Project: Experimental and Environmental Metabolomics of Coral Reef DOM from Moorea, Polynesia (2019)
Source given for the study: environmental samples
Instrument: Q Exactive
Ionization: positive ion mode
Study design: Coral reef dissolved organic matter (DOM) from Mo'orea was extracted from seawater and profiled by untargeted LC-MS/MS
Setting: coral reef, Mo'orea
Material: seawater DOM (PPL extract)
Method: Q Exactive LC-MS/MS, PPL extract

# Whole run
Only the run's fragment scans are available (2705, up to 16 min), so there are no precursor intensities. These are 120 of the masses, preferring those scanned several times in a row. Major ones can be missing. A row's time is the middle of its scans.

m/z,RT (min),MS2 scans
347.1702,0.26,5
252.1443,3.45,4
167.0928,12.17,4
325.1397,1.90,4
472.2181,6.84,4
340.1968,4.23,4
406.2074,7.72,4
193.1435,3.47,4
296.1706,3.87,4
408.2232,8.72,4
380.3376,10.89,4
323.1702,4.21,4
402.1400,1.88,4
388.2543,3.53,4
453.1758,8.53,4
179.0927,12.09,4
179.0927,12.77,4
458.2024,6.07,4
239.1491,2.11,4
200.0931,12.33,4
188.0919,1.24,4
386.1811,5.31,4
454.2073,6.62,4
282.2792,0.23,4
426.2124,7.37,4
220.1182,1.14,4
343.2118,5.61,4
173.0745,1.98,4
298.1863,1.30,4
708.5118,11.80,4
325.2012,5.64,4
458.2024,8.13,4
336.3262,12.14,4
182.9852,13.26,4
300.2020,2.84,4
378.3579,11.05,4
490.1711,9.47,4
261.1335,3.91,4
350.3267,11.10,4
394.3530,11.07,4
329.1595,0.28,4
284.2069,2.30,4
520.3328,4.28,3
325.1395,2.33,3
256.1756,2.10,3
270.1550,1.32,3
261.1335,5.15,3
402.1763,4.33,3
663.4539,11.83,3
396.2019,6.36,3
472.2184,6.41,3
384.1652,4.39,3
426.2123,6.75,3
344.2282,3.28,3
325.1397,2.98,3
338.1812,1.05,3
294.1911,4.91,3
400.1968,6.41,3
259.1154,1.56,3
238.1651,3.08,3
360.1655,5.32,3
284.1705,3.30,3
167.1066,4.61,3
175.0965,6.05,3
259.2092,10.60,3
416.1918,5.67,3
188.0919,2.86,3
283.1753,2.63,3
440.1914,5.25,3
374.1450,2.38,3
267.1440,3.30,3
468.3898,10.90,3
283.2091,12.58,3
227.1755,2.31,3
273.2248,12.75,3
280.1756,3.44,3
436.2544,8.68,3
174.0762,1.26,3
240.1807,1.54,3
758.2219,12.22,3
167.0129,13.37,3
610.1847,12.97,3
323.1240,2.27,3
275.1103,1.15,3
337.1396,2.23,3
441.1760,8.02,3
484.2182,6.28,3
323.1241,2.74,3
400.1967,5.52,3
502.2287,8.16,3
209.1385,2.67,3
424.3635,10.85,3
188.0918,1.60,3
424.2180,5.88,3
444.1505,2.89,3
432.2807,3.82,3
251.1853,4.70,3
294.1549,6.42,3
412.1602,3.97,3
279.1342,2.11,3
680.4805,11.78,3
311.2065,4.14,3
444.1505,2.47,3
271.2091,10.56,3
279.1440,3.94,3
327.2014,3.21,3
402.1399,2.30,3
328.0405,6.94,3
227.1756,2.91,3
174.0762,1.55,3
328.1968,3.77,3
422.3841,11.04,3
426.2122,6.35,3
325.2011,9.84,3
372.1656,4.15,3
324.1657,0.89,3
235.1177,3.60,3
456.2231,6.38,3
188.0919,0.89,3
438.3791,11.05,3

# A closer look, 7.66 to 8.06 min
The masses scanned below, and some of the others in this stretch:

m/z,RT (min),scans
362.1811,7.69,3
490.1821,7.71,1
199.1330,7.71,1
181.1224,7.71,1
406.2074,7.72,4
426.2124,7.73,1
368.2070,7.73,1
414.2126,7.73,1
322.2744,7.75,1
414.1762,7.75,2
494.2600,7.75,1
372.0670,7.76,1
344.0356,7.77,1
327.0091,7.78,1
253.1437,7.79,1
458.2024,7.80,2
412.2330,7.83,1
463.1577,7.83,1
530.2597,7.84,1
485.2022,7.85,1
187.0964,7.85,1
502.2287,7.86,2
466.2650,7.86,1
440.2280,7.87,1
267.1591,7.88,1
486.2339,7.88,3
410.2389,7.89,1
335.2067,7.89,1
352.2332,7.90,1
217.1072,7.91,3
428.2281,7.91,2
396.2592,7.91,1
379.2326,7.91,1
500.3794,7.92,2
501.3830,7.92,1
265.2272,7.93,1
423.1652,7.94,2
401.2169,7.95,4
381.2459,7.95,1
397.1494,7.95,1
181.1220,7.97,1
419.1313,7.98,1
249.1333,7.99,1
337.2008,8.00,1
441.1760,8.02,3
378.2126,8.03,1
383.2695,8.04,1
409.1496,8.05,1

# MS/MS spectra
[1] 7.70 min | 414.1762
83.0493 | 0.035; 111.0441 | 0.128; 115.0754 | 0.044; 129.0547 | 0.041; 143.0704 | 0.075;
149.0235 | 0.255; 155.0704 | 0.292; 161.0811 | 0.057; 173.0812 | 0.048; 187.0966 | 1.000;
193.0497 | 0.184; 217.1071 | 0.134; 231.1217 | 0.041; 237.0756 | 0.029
Ion C19H28NO9+, likely [M+NH4]+ of C19H24O9; structure open. Likely class: Carboxylic acids and derivatives.
Assigned peaks: m/z 111.0441 C6H7O2+; m/z 115.0754 C6H11O2+; m/z 129.0547 C6H9O3+; m/z 143.0704 C7H11O3+; m/z 149.0235 C8H5O3+; m/z 155.0704 C8H11O3+; m/z 161.0811 C7H13O4+; m/z 173.0812 C8H13O4+; m/z 187.0966 C9H15O4+; m/z 193.0497 C10H9O4+; m/z 217.1071 C10H17O5+

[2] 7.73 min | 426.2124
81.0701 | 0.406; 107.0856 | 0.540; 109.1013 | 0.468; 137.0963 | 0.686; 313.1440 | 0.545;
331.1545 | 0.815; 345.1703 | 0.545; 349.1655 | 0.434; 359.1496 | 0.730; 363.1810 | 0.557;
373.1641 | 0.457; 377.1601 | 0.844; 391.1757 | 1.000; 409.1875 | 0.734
Ion formula C21H32NO8+; adduct and structure open.
Assigned peaks: m/z 81.0701 C6H9+; m/z 107.0856 C8H11+; m/z 109.1013 C8H13+; m/z 137.0963 C9H13O+; m/z 313.1440 C19H21O4+; m/z 331.1545 C19H23O5+; m/z 345.1703 C20H25O5+; m/z 349.1655 C19H25O6+; m/z 359.1496 C20H23O6+; m/z 363.1810 C20H27O6+; m/z 373.1641 C21H25O6+; m/z 377.1601 C20H25O7+; m/z 391.1757 C21H27O7+; m/z 409.1875 C21H29O8+

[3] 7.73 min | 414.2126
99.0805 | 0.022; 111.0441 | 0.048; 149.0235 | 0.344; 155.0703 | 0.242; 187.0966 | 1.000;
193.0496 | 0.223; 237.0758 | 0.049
Tentative composition C20H32NO8+. This ion alone may not settle the call.
Assigned peaks: m/z 111.0441 C6H7O2+; m/z 149.0235 C8H5O3+; m/z 155.0703 C8H11O3+; m/z 187.0966 C9H15O4+; m/z 193.0496 C10H9O4+; m/z 237.0758 C12H13O5+

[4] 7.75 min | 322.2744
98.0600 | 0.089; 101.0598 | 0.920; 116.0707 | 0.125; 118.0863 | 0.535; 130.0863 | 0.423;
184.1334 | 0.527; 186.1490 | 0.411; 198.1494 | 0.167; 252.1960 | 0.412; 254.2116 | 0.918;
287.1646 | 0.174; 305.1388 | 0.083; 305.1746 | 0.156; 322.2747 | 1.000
Ion C20H36NO2+, likely [M+H]+ of C20H35NO2; structure open.
Assigned peaks: m/z 98.0600 C5H8NO+; m/z 101.0598 C5H9O2+; m/z 116.0707 C5H10NO2+; m/z 118.0863 C5H12NO2+; m/z 130.0863 C6H12NO2+; m/z 184.1334 C10H18NO2+; m/z 186.1490 C10H20NO2+; m/z 198.1494 C11H20NO2+; m/z 252.1960 C15H26NO2+; m/z 254.2116 C15H28NO2+; m/z 322.2747 C20H36NO2+ precursor

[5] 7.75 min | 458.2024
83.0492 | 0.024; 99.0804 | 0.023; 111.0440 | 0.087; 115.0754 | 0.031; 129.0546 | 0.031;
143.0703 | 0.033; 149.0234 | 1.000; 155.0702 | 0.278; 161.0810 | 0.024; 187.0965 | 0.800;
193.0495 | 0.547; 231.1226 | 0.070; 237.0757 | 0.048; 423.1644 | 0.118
Ion C21H32NO10+, likely [M+NH4]+ of C21H28O10; structure open. Likely class: Carboxylic acids and derivatives.
Assigned peaks: m/z 111.0440 C6H7O2+; m/z 149.0234 C8H5O3+; m/z 155.0702 C8H11O3+; m/z 187.0965 C9H15O4+; m/z 193.0495 C10H9O4+; m/z 231.1226 C11H19O5+; m/z 237.0757 C12H13O5+; m/z 423.1644 C21H27O9+

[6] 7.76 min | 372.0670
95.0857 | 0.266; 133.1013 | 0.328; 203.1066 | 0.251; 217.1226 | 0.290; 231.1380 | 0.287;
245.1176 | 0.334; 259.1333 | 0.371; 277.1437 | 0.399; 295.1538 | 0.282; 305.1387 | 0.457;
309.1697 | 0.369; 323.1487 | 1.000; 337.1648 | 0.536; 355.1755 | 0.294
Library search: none. No formula scored well. Fragments with one fitting formula: 133.1013 C10H13+, 95.0857 C7H11+.

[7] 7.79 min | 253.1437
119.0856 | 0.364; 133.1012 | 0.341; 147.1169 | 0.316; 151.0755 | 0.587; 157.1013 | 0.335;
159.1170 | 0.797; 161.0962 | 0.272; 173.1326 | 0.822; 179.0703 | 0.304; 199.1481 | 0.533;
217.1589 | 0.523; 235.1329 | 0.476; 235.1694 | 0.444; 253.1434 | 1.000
Ion C14H21O4+, likely [M+H]+ of C14H20O4; structure open.
Assigned peaks: m/z 119.0856 C9H11+; m/z 133.1012 C10H13+; m/z 147.1169 C11H15+; m/z 151.0755 C9H11O2+; m/z 157.1013 C12H13+; m/z 159.1170 C12H15+; m/z 161.0962 C11H13O+; m/z 173.1326 C13H17+; m/z 179.0703 C10H11O3+; m/z 235.1329 C14H19O3+; m/z 253.1434 C14H21O4+ precursor

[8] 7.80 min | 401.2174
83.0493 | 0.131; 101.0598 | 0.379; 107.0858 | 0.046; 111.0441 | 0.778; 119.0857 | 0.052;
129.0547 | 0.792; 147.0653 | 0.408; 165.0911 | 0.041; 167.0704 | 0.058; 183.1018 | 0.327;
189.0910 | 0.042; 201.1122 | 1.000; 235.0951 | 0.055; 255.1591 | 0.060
Ion formula C20H33O8+; adduct and structure open. Likely class: Carboxylic acids and derivatives.
Assigned peaks: m/z 83.0493 C5H7O+; m/z 101.0598 C5H9O2+; m/z 107.0858 C8H11+; m/z 111.0441 C6H7O2+; m/z 119.0857 C9H11+; m/z 129.0547 C6H9O3+; m/z 147.0653 C6H11O4+; m/z 165.0911 C10H13O2+; m/z 167.0704 C9H11O3+; m/z 183.1018 C10H15O3+; m/z 189.0910 C12H13O2+; m/z 201.1122 C10H17O4+; m/z 255.1591 C14H23O4+

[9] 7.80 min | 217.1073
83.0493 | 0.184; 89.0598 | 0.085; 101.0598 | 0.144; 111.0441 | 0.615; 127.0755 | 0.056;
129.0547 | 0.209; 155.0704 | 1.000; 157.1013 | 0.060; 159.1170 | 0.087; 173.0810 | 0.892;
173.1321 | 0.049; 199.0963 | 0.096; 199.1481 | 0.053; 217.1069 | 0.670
Ion formula C10H17O5+; adduct and structure open. Possibly formed in the source.
Assigned peaks: m/z 83.0493 C5H7O+; m/z 89.0598 C4H9O2+; m/z 101.0598 C5H9O2+; m/z 111.0441 C6H7O2+; m/z 127.0755 C7H11O2+; m/z 129.0547 C6H9O3+; m/z 155.0704 C8H11O3+; m/z 173.0810 C8H13O4+; m/z 199.0963 C10H15O4+; m/z 217.1069 C10H17O5+ precursor

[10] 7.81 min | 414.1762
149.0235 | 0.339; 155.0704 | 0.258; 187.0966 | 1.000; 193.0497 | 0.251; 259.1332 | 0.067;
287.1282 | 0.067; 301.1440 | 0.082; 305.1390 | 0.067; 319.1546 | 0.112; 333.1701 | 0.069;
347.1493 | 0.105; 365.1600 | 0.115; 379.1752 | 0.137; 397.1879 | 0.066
Ion C19H28NO9+, likely [M+NH4]+ of C19H24O9; structure open.
Assigned peaks: m/z 149.0235 C8H5O3+; m/z 155.0704 C8H11O3+; m/z 187.0966 C9H15O4+; m/z 193.0497 C10H9O4+; m/z 259.1332 C16H19O3+; m/z 287.1282 C17H19O4+; m/z 301.1440 C18H21O4+; m/z 305.1390 C17H21O5+; m/z 319.1546 C18H23O5+

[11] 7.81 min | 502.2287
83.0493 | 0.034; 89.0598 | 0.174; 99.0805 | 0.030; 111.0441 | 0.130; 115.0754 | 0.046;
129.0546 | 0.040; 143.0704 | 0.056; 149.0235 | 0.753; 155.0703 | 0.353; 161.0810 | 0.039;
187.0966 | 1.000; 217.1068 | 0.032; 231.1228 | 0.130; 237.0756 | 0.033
Ion C23H36NO11+, likely [M+NH4]+ of C23H32O11; structure open.
Assigned peaks: m/z 89.0598 C4H9O2+; m/z 111.0441 C6H7O2+; m/z 115.0754 C6H11O2+; m/z 143.0704 C7H11O3+; m/z 149.0235 C8H5O3+; m/z 155.0703 C8H11O3+; m/z 187.0966 C9H15O4+; m/z 231.1228 C11H19O5+

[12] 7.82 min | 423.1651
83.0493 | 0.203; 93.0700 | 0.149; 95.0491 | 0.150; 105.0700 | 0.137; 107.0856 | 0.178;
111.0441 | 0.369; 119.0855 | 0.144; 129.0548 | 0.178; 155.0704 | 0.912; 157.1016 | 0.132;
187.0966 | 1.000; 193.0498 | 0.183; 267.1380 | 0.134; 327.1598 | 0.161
Tentative composition C21H27O9+.
Assigned peaks: m/z 83.0493 C5H7O+; m/z 93.0700 C7H9+; m/z 95.0491 C6H7O+; m/z 105.0700 C8H9+; m/z 107.0856 C8H11+; m/z 111.0441 C6H7O2+; m/z 119.0855 C9H11+; m/z 129.0548 C6H9O3+; m/z 155.0704 C8H11O3+; m/z 157.1016 C12H13+; m/z 187.0966 C9H15O4+; m/z 193.0498 C10H9O4+; m/z 267.1380 C18H19O2+; m/z 327.1598 C20H23O4+

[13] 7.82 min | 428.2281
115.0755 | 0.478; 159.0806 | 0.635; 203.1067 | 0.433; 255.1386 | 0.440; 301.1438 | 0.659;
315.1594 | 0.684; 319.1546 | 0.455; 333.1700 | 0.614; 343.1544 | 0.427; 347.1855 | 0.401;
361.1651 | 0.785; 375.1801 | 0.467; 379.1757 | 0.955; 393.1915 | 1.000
Ion C21H34NO8+, likely [M+NH4]+ of C21H30O8; structure open.
Assigned peaks: m/z 115.0755 C6H11O2+; m/z 159.0806 C11H11O+; m/z 203.1067 C13H15O2+; m/z 301.1438 C18H21O4+; m/z 315.1594 C19H23O4+; m/z 319.1546 C18H23O5+; m/z 333.1700 C19H25O5+; m/z 343.1544 C20H23O5+; m/z 347.1855 C20H27O5+; m/z 361.1651 C20H25O6+; m/z 375.1801 C21H27O6+; m/z 379.1757 C20H27O7+; m/z 393.1915 C21H29O7+

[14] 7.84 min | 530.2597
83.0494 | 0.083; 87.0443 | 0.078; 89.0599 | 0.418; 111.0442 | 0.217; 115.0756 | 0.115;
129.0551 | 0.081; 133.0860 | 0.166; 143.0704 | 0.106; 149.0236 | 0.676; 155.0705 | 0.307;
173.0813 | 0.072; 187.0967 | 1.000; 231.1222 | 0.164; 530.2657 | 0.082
Ion C25H40NO11+, likely [M+NH4]+ of C25H36O11; structure open.
Assigned peaks: m/z 83.0494 C5H7O+; m/z 87.0443 C4H7O2+; m/z 89.0599 C4H9O2+; m/z 111.0442 C6H7O2+; m/z 115.0756 C6H11O2+; m/z 129.0551 C6H9O3+; m/z 133.0860 C6H13O3+; m/z 143.0704 C7H11O3+; m/z 149.0236 C8H5O3+; m/z 155.0705 C8H11O3+; m/z 173.0813 C8H13O4+; m/z 187.0967 C9H15O4+; m/z 231.1222 C11H19O5+; m/z 530.2657 C25H40NO11+ precursor

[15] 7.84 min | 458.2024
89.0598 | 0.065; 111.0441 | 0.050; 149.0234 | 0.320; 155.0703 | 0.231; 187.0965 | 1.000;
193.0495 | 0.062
Ion C21H32NO10+, likely [M+NH4]+ of C21H28O10; structure open. Likely class: Carboxylic acids and derivatives.
Assigned peaks: m/z 89.0598 C4H9O2+; m/z 111.0441 C6H7O2+; m/z 149.0234 C8H5O3+; m/z 155.0703 C8H11O3+; m/z 187.0965 C9H15O4+; m/z 193.0495 C10H9O4+

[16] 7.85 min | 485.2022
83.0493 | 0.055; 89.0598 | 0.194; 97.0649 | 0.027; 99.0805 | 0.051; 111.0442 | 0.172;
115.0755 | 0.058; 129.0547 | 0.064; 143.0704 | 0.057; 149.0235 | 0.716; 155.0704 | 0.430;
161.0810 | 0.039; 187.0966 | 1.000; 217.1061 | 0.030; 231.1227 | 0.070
Comes out with scan 11, and the two masses fit one molecule, C23H32O11, as [M+NH4]+ there and [M+H]+ here. So this ion is probably C23H33O11+.
Assigned peaks: m/z 83.0493 C5H7O+; m/z 89.0598 C4H9O2+; m/z 99.0805 C6H11O+; m/z 111.0442 C6H7O2+; m/z 115.0755 C6H11O2+; m/z 129.0547 C6H9O3+; m/z 143.0704 C7H11O3+; m/z 149.0235 C8H5O3+; m/z 155.0704 C8H11O3+; m/z 187.0966 C9H15O4+; m/z 231.1227 C11H19O5+

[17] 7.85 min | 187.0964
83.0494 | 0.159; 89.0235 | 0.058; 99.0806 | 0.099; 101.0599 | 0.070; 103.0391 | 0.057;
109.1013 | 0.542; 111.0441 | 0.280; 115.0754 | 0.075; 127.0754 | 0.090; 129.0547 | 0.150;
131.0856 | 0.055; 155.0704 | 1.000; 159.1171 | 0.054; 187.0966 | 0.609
Ion formula C9H15O4+; adduct and structure open.
Assigned peaks: m/z 83.0494 C5H7O+; m/z 89.0235 C3H5O3+; m/z 99.0806 C6H11O+; m/z 101.0599 C5H9O2+; m/z 103.0391 C4H7O3+; m/z 109.1013 C8H13+; m/z 111.0441 C6H7O2+; m/z 115.0754 C6H11O2+; m/z 127.0754 C7H11O2+; m/z 129.0547 C6H9O3+; m/z 155.0704 C8H11O3+; m/z 187.0966 C9H15O4+ precursor

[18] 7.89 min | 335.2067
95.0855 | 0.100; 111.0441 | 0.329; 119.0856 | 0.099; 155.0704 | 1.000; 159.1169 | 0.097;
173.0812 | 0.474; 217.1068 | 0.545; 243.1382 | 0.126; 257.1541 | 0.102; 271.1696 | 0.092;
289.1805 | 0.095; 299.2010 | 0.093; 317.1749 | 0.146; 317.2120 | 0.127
Ion C16H31O7+, likely [M+H]+ of C16H30O7; structure open.
Assigned peaks: m/z 95.0855 C7H11+; m/z 111.0441 C6H7O2+; m/z 119.0856 C9H11+; m/z 155.0704 C8H11O3+; m/z 159.1169 C12H15+; m/z 173.0812 C8H13O4+; m/z 217.1068 C10H17O5+

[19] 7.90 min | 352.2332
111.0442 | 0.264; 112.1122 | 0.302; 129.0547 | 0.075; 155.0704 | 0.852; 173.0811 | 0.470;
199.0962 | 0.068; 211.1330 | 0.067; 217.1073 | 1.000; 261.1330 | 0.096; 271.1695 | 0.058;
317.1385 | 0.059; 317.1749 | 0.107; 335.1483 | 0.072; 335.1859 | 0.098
Appears at about the same time as scan 18, and together they fit one molecule, C16H30O7, as [M+H]+ there and [M+NH4]+ here. The ion is then C16H34NO7+.
Assigned peaks: m/z 111.0442 C6H7O2+; m/z 129.0547 C6H9O3+; m/z 155.0704 C8H11O3+; m/z 173.0811 C8H13O4+

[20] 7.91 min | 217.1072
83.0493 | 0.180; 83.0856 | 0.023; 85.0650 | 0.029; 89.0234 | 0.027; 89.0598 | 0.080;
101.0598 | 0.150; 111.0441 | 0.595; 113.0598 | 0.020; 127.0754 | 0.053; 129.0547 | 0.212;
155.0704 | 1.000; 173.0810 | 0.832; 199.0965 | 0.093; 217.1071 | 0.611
Ion formula C10H17O5+; adduct and structure open. Possibly formed in the source.
Assigned peaks: m/z 83.0493 C5H7O+; m/z 89.0598 C4H9O2+; m/z 101.0598 C5H9O2+; m/z 111.0441 C6H7O2+; m/z 127.0754 C7H11O2+; m/z 129.0547 C6H9O3+; m/z 155.0704 C8H11O3+; m/z 173.0810 C8H13O4+; m/z 199.0965 C10H15O4+; m/z 217.1071 C10H17O5+ precursor

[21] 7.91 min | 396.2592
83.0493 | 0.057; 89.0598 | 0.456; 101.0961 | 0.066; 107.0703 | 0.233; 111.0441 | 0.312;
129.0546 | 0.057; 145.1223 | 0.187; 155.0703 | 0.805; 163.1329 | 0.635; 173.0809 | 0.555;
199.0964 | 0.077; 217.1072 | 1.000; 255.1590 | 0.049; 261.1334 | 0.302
Ion C18H38NO8+, likely [M+NH4]+ of C18H34O8; structure open.
Assigned peaks: m/z 83.0493 C5H7O+; m/z 89.0598 C4H9O2+; m/z 101.0961 C6H13O+; m/z 107.0703 C4H11O3+; m/z 111.0441 C6H7O2+; m/z 129.0546 C6H9O3+; m/z 145.1223 C8H17O2+; m/z 155.0703 C8H11O3+; m/z 163.1329 C8H19O3+; m/z 173.0809 C8H13O4+; m/z 199.0964 C10H15O4+; m/z 217.1072 C10H17O5+
Candidates for C18H34O8 [M+NH4]+, with the chance of each: 0.19 CCCCOCCOCCOC(=O)CCCCC(=O)OCCOCCO (in silico); 0.81 other

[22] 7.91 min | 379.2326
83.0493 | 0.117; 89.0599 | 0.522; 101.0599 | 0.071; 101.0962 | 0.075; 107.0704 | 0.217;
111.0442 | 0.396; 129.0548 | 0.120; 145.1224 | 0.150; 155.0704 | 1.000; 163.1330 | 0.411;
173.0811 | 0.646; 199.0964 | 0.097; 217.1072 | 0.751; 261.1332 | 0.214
Appears at about the same time as scan 21, and together they fit one molecule, C18H34O8, as [M+NH4]+ there and [M+H]+ here. So this ion is probably C18H35O8+.
Assigned peaks: m/z 83.0493 C5H7O+; m/z 89.0599 C4H9O2+; m/z 101.0599 C5H9O2+; m/z 101.0962 C6H13O+; m/z 107.0704 C4H11O3+; m/z 111.0442 C6H7O2+; m/z 129.0548 C6H9O3+; m/z 145.1224 C8H17O2+; m/z 155.0704 C8H11O3+; m/z 163.1330 C8H19O3+; m/z 173.0811 C8H13O4+; m/z 199.0964 C10H15O4+; m/z 217.1072 C10H17O5+; m/z 261.1332 C12H21O6+
Candidates for C18H34O8 [M+H]+, with the chance of each: 0.17 CCCCOCCOCCOC(=O)CCCCC(=O)OCCOCCO (in silico); 0.04 CCCCOCCOCCOCCOCCOC(=O)CCCCC(=O)O; 0.79 other

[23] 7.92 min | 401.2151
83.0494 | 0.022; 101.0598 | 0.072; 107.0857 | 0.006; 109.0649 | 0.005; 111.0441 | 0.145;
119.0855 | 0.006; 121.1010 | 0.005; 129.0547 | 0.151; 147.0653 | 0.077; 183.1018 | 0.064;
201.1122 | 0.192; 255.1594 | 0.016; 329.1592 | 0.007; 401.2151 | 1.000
Ion formula C20H33O8+; adduct and structure open. Likely class: Carboxylic acids and derivatives.
Assigned peaks: m/z 83.0494 C5H7O+; m/z 101.0598 C5H9O2+; m/z 111.0441 C6H7O2+; m/z 129.0547 C6H9O3+; m/z 147.0653 C6H11O4+; m/z 183.1018 C10H15O3+; m/z 201.1122 C10H17O4+; m/z 255.1594 C14H23O4+; m/z 401.2151 C20H33O8+ precursor

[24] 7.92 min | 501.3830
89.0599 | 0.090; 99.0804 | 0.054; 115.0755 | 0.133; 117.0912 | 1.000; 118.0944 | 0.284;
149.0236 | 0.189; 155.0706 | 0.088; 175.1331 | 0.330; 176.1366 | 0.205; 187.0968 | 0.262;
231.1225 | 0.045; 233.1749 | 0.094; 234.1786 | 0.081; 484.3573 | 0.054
Tentatively PPG (8), CC(O)COC(C)COC(C)COC(C)COC(C)COC(C)COC(C)COC(C)CO or a related isomer (C24H50O9, [M+NH4]+). Likely class: Organooxygen compounds. The selected precursor is its M+1 isotope peak.

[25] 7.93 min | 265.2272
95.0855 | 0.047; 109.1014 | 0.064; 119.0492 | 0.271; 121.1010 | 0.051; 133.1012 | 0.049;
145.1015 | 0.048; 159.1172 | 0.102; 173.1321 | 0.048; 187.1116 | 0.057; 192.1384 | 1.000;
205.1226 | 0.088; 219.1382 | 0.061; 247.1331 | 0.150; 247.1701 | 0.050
Tentative composition C16H29N2O+. The call may need more than this one scan.
Assigned peaks: m/z 95.0855 C7H11+; m/z 109.1014 C8H13+; m/z 119.0492 C8H7O+; m/z 121.1010 C9H13+; m/z 133.1012 C10H13+; m/z 145.1015 C11H13+; m/z 173.1321 C13H17+; m/z 192.1384 C12H18NO+

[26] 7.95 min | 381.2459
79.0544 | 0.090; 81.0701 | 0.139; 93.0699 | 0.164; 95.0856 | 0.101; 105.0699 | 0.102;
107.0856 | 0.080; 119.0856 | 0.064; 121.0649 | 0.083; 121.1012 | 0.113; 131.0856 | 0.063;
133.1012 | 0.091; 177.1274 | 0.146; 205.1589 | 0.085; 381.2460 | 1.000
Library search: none. Tentative formulas, best first: C22H37O3S+ 0.53. Under C22H37O3S+: fragments: 205.1589 C14H21O+, 177.1274 C12H17O+, 133.1012 C10H13+, 131.0856 C10H11+, 121.1012 C9H13+, 121.0649 C8H9O+, 119.0856 C9H11+, 107.0856 C8H11+, 105.0699 C8H9+, 95.0856 C7H11+, 93.0699 C7H9+, 81.0701 C6H9+, 79.0544 C6H7+.

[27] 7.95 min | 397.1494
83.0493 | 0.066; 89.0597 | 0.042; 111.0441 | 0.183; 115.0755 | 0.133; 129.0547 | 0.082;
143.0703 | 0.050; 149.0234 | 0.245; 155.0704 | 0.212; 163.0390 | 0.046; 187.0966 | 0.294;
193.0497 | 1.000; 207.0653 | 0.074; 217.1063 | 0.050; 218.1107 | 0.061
Tentative composition C19H25O9+.
Assigned peaks: m/z 83.0493 C5H7O+; m/z 89.0597 C4H9O2+; m/z 111.0441 C6H7O2+; m/z 115.0755 C6H11O2+; m/z 129.0547 C6H9O3+; m/z 143.0703 C7H11O3+; m/z 149.0234 C8H5O3+; m/z 155.0704 C8H11O3+; m/z 163.0390 C9H7O3+; m/z 187.0966 C9H15O4+; m/z 193.0497 C10H9O4+; m/z 207.0653 C11H11O4+

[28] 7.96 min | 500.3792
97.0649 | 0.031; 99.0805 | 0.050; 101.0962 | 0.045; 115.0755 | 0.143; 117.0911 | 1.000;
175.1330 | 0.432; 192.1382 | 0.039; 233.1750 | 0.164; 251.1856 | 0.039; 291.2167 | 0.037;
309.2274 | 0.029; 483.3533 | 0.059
[M+NH4]+ of C24H50O9, probably PPG (8), CC(O)COC(C)COC(C)COC(C)COC(C)COC(C)COC(C)COC(C)CO. Likely class: Organooxygen compounds.
Assigned peaks: m/z 99.0805 C6H11O+; m/z 101.0962 C6H13O+; m/z 115.0755 C6H11O2+; m/z 117.0911 C6H13O2+; m/z 175.1330 C9H19O3+; m/z 233.1750 C12H25O4+; m/z 483.3533 C24H51O9+
Candidates for C24H50O9 [M+NH4]+, with the chance of each: 0.77 PPG (8), CC(O)COC(C)COC(C)COC(C)COC(C)COC(C)COC(C)COC(C)CO; 0.05 OCCCOCCCOCCCOCCCOCCCOCCCOCCCOCCCO; 0.04 CC(O)COC(C)COC(C)COC(C)COCC(C)OCC(C)OCC(C)OCC(C)O; 0.14 other

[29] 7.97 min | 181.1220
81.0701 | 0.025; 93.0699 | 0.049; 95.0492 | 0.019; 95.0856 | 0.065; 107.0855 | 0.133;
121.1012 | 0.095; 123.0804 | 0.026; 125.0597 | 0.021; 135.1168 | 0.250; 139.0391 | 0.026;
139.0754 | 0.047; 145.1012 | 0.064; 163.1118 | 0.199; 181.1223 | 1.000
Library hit: Dihydroactinidiolide; C11H16O2; [M+H]+; CC1(C)CCCC2(C)OC(=O)C=C12.
Assigned peaks: m/z 81.0701 C6H9+; m/z 93.0699 C7H9+; m/z 95.0856 C7H11+; m/z 107.0855 C8H11+; m/z 121.1012 C9H13+; m/z 123.0804 C8H11O+; m/z 125.0597 C7H9O2+; m/z 135.1168 C10H15+; m/z 139.0754 C8H11O2+; m/z 145.1012 C11H13+; m/z 163.1118 C11H15O+; m/z 181.1223 C11H17O2+ precursor

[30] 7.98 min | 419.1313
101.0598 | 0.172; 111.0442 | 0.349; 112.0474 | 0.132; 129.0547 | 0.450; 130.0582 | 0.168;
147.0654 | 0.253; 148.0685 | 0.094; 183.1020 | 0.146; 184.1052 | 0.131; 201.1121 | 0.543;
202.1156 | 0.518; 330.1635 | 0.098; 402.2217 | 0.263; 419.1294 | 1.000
Ion C19H24NaO9+, likely [M+Na]+ of C19H24O9; structure open. This ion alone may not settle the call.
Assigned peaks: m/z 101.0598 C5H9O2+; m/z 111.0442 C6H7O2+; m/z 129.0547 C6H9O3+; m/z 147.0654 C6H11O4+; m/z 183.1020 C10H15O3+; m/z 201.1121 C10H17O4+; m/z 419.1294 C19H24NaO9+ precursor

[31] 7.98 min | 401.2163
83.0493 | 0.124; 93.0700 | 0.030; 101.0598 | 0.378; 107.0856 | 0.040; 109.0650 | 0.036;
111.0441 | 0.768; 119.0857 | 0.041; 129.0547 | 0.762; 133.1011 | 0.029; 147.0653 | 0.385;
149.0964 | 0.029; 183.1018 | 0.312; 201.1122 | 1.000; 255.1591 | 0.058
Ion formula C20H33O8+; adduct and structure open. Likely class: Carboxylic acids and derivatives.
Assigned peaks: m/z 83.0493 C5H7O+; m/z 101.0598 C5H9O2+; m/z 111.0441 C6H7O2+; m/z 119.0857 C9H11+; m/z 129.0547 C6H9O3+; m/z 147.0653 C6H11O4+; m/z 183.1018 C10H15O3+; m/z 201.1122 C10H17O4+; m/z 255.1591 C14H23O4+

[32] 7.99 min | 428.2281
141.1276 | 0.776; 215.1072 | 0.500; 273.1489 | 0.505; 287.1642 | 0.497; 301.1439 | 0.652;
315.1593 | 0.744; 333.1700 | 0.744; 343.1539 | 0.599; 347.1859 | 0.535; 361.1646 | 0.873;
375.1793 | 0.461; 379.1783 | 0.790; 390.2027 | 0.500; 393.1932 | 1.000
Ion formula C21H34NO8+; adduct and structure open.
Assigned peaks: m/z 141.1276 C9H17O+; m/z 215.1072 C14H15O2+; m/z 287.1642 C18H23O3+; m/z 301.1439 C18H21O4+; m/z 315.1593 C19H23O4+; m/z 333.1700 C19H25O5+; m/z 343.1539 C20H23O5+; m/z 347.1859 C20H27O5+; m/z 361.1646 C20H25O6+; m/z 375.1793 C21H27O6+

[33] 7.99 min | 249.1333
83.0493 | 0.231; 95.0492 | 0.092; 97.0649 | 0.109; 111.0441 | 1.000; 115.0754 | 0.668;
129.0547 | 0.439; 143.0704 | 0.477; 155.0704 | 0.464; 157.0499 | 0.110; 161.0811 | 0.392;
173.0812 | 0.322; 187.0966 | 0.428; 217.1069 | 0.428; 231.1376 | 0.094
Ion C11H21O6+, likely [M+H]+ of C11H20O6; structure open.
Assigned peaks: m/z 83.0493 C5H7O+; m/z 95.0492 C6H7O+; m/z 97.0649 C6H9O+; m/z 111.0441 C6H7O2+; m/z 115.0754 C6H11O2+; m/z 129.0547 C6H9O3+; m/z 143.0704 C7H11O3+; m/z 155.0704 C8H11O3+; m/z 161.0811 C7H13O4+; m/z 173.0812 C8H13O4+; m/z 187.0966 C9H15O4+; m/z 217.1069 C10H17O5+
Candidates for C11H20O6 [M+H]+, with the chance of each: 0.13 6-O-[2-(2-hydroxyethoxy)ethyl] 1-O-methyl hexanedioate, COC(=O)CCCCC(=O)OCCOCCO (in silico); 0.04 O=C(O)CCCCCC(=O)OCCOCCO (in silico); 0.83 other

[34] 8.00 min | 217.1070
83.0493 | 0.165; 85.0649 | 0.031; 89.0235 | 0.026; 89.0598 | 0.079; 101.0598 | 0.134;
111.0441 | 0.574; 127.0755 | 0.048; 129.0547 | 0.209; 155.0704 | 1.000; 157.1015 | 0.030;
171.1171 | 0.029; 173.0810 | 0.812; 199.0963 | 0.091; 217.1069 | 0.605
Ion formula C10H17O5+; adduct and structure open. Possibly formed in the source.
Assigned peaks: m/z 83.0493 C5H7O+; m/z 89.0598 C4H9O2+; m/z 101.0598 C5H9O2+; m/z 111.0441 C6H7O2+; m/z 127.0755 C7H11O2+; m/z 129.0547 C6H9O3+; m/z 155.0704 C8H11O3+; m/z 173.0810 C8H13O4+; m/z 199.0963 C10H15O4+; m/z 217.1069 C10H17O5+ precursor

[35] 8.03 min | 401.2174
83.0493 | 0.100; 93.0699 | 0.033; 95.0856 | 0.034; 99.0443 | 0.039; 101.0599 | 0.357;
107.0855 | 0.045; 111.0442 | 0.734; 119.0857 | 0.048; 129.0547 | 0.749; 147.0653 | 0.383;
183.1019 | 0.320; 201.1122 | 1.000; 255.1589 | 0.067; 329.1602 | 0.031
Ion formula C20H33O8+; adduct and structure open. Likely class: Carboxylic acids and derivatives.
Assigned peaks: m/z 83.0493 C5H7O+; m/z 101.0599 C5H9O2+; m/z 107.0855 C8H11+; m/z 111.0442 C6H7O2+; m/z 119.0857 C9H11+; m/z 129.0547 C6H9O3+; m/z 147.0653 C6H11O4+; m/z 183.1019 C10H15O3+; m/z 201.1122 C10H17O4+; m/z 255.1589 C14H23O4+

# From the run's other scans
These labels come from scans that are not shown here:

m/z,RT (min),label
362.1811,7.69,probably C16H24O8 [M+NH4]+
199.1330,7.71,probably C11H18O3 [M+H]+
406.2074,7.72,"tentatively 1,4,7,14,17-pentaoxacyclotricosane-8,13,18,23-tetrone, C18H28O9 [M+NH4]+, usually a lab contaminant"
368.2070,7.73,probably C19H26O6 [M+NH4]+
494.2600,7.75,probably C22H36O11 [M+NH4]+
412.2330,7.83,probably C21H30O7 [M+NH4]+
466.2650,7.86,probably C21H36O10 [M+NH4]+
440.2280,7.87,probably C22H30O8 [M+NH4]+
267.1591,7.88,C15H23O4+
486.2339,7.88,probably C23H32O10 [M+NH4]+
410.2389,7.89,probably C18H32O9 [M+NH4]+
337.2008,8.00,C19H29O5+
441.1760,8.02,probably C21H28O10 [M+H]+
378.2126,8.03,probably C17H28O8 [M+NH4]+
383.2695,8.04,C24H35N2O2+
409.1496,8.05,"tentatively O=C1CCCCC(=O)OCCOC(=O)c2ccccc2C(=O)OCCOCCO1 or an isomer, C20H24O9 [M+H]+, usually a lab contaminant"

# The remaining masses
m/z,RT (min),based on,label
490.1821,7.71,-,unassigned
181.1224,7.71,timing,probably [M+H-H2O]+ of the molecule that gives 199.1330 (C11H18O3)
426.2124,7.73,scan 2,C21H32NO8+
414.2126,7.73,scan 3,tentatively C20H32NO8+
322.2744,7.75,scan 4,probably C20H35NO2 [M+H]+
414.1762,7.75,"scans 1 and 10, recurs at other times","probably C19H24O9 [M+NH4]+ (perhaps background, or a peak's tail)"
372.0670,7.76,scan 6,unassigned
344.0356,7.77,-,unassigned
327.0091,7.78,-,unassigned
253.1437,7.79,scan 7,probably C14H20O4 [M+H]+
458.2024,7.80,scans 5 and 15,probably C21H28O10 [M+NH4]+
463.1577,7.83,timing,probably [M+Na]+ of the molecule that gives 458.2024 (C21H28O10)
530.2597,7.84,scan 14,probably C25H36O11 [M+NH4]+
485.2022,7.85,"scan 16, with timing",probably [M+H]+ of the molecule that gives 502.2287 (C23H32O11)
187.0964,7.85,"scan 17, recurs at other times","C9H15O4+ (perhaps background, or a peak's tail)"
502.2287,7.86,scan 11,probably C23H32O11 [M+NH4]+
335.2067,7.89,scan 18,probably C16H30O7 [M+H]+
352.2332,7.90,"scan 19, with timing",probably [M+NH4]+ of the molecule that gives 335.2067 (C16H30O7)
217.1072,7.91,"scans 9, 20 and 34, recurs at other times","C10H17O5+ (perhaps background, or a peak's tail)"
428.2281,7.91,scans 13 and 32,probably C21H30O8 [M+NH4]+
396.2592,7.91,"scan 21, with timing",probably [M+NH4]+ of the molecule that gives 379.2326 (C18H34O8)
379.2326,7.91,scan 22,probably C18H34O8 [M+H]+
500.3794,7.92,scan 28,"likely PPG (8), C24H50O9 [M+NH4]+, usually a lab contaminant"
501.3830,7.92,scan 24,perhaps an isotope peak of C24H54NO9+
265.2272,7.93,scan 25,tentatively C16H29N2O+
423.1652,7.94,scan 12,tentatively C21H27O9+
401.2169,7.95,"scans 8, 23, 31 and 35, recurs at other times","C20H33O8+ (perhaps background, or a peak's tail)"
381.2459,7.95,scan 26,unassigned
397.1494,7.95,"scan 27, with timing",probably [M+H]+ of the molecule that gives 419.1313 (C19H24O9)
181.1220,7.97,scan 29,"putatively Dihydroactinidiolide, C11H16O2 [M+H]+"
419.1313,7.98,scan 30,probably C19H24O9 [M+Na]+
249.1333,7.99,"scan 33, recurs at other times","probably C11H20O6 [M+H]+ (perhaps background, or a peak's tail)"

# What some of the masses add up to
- At 7.71 min, 2 masses probably come from one molecule, C11H18O3: 199.1330 [M+H]+ and 181.1224 [M+H-H2O]+.
- At 7.80 min, 2 masses probably come from one molecule, C21H28O10: 458.2024 [M+NH4]+ and 463.1577 [M+Na]+.
- At 7.86 min, 2 masses probably come from one molecule, C23H32O11: 502.2287 [M+NH4]+ and 485.2022 [M+H]+.
- At 7.89 min, 2 masses probably come from one molecule, C16H30O7: 335.2067 [M+H]+ and 352.2332 [M+NH4]+.
- At 7.91 min, 2 masses probably come from one molecule, C18H34O8: 379.2326 [M+H]+ and 396.2592 [M+NH4]+.
- At 7.98 min, 2 masses probably come from one molecule, C19H24O9: 419.1313 [M+Na]+ and 397.1494 [M+H]+.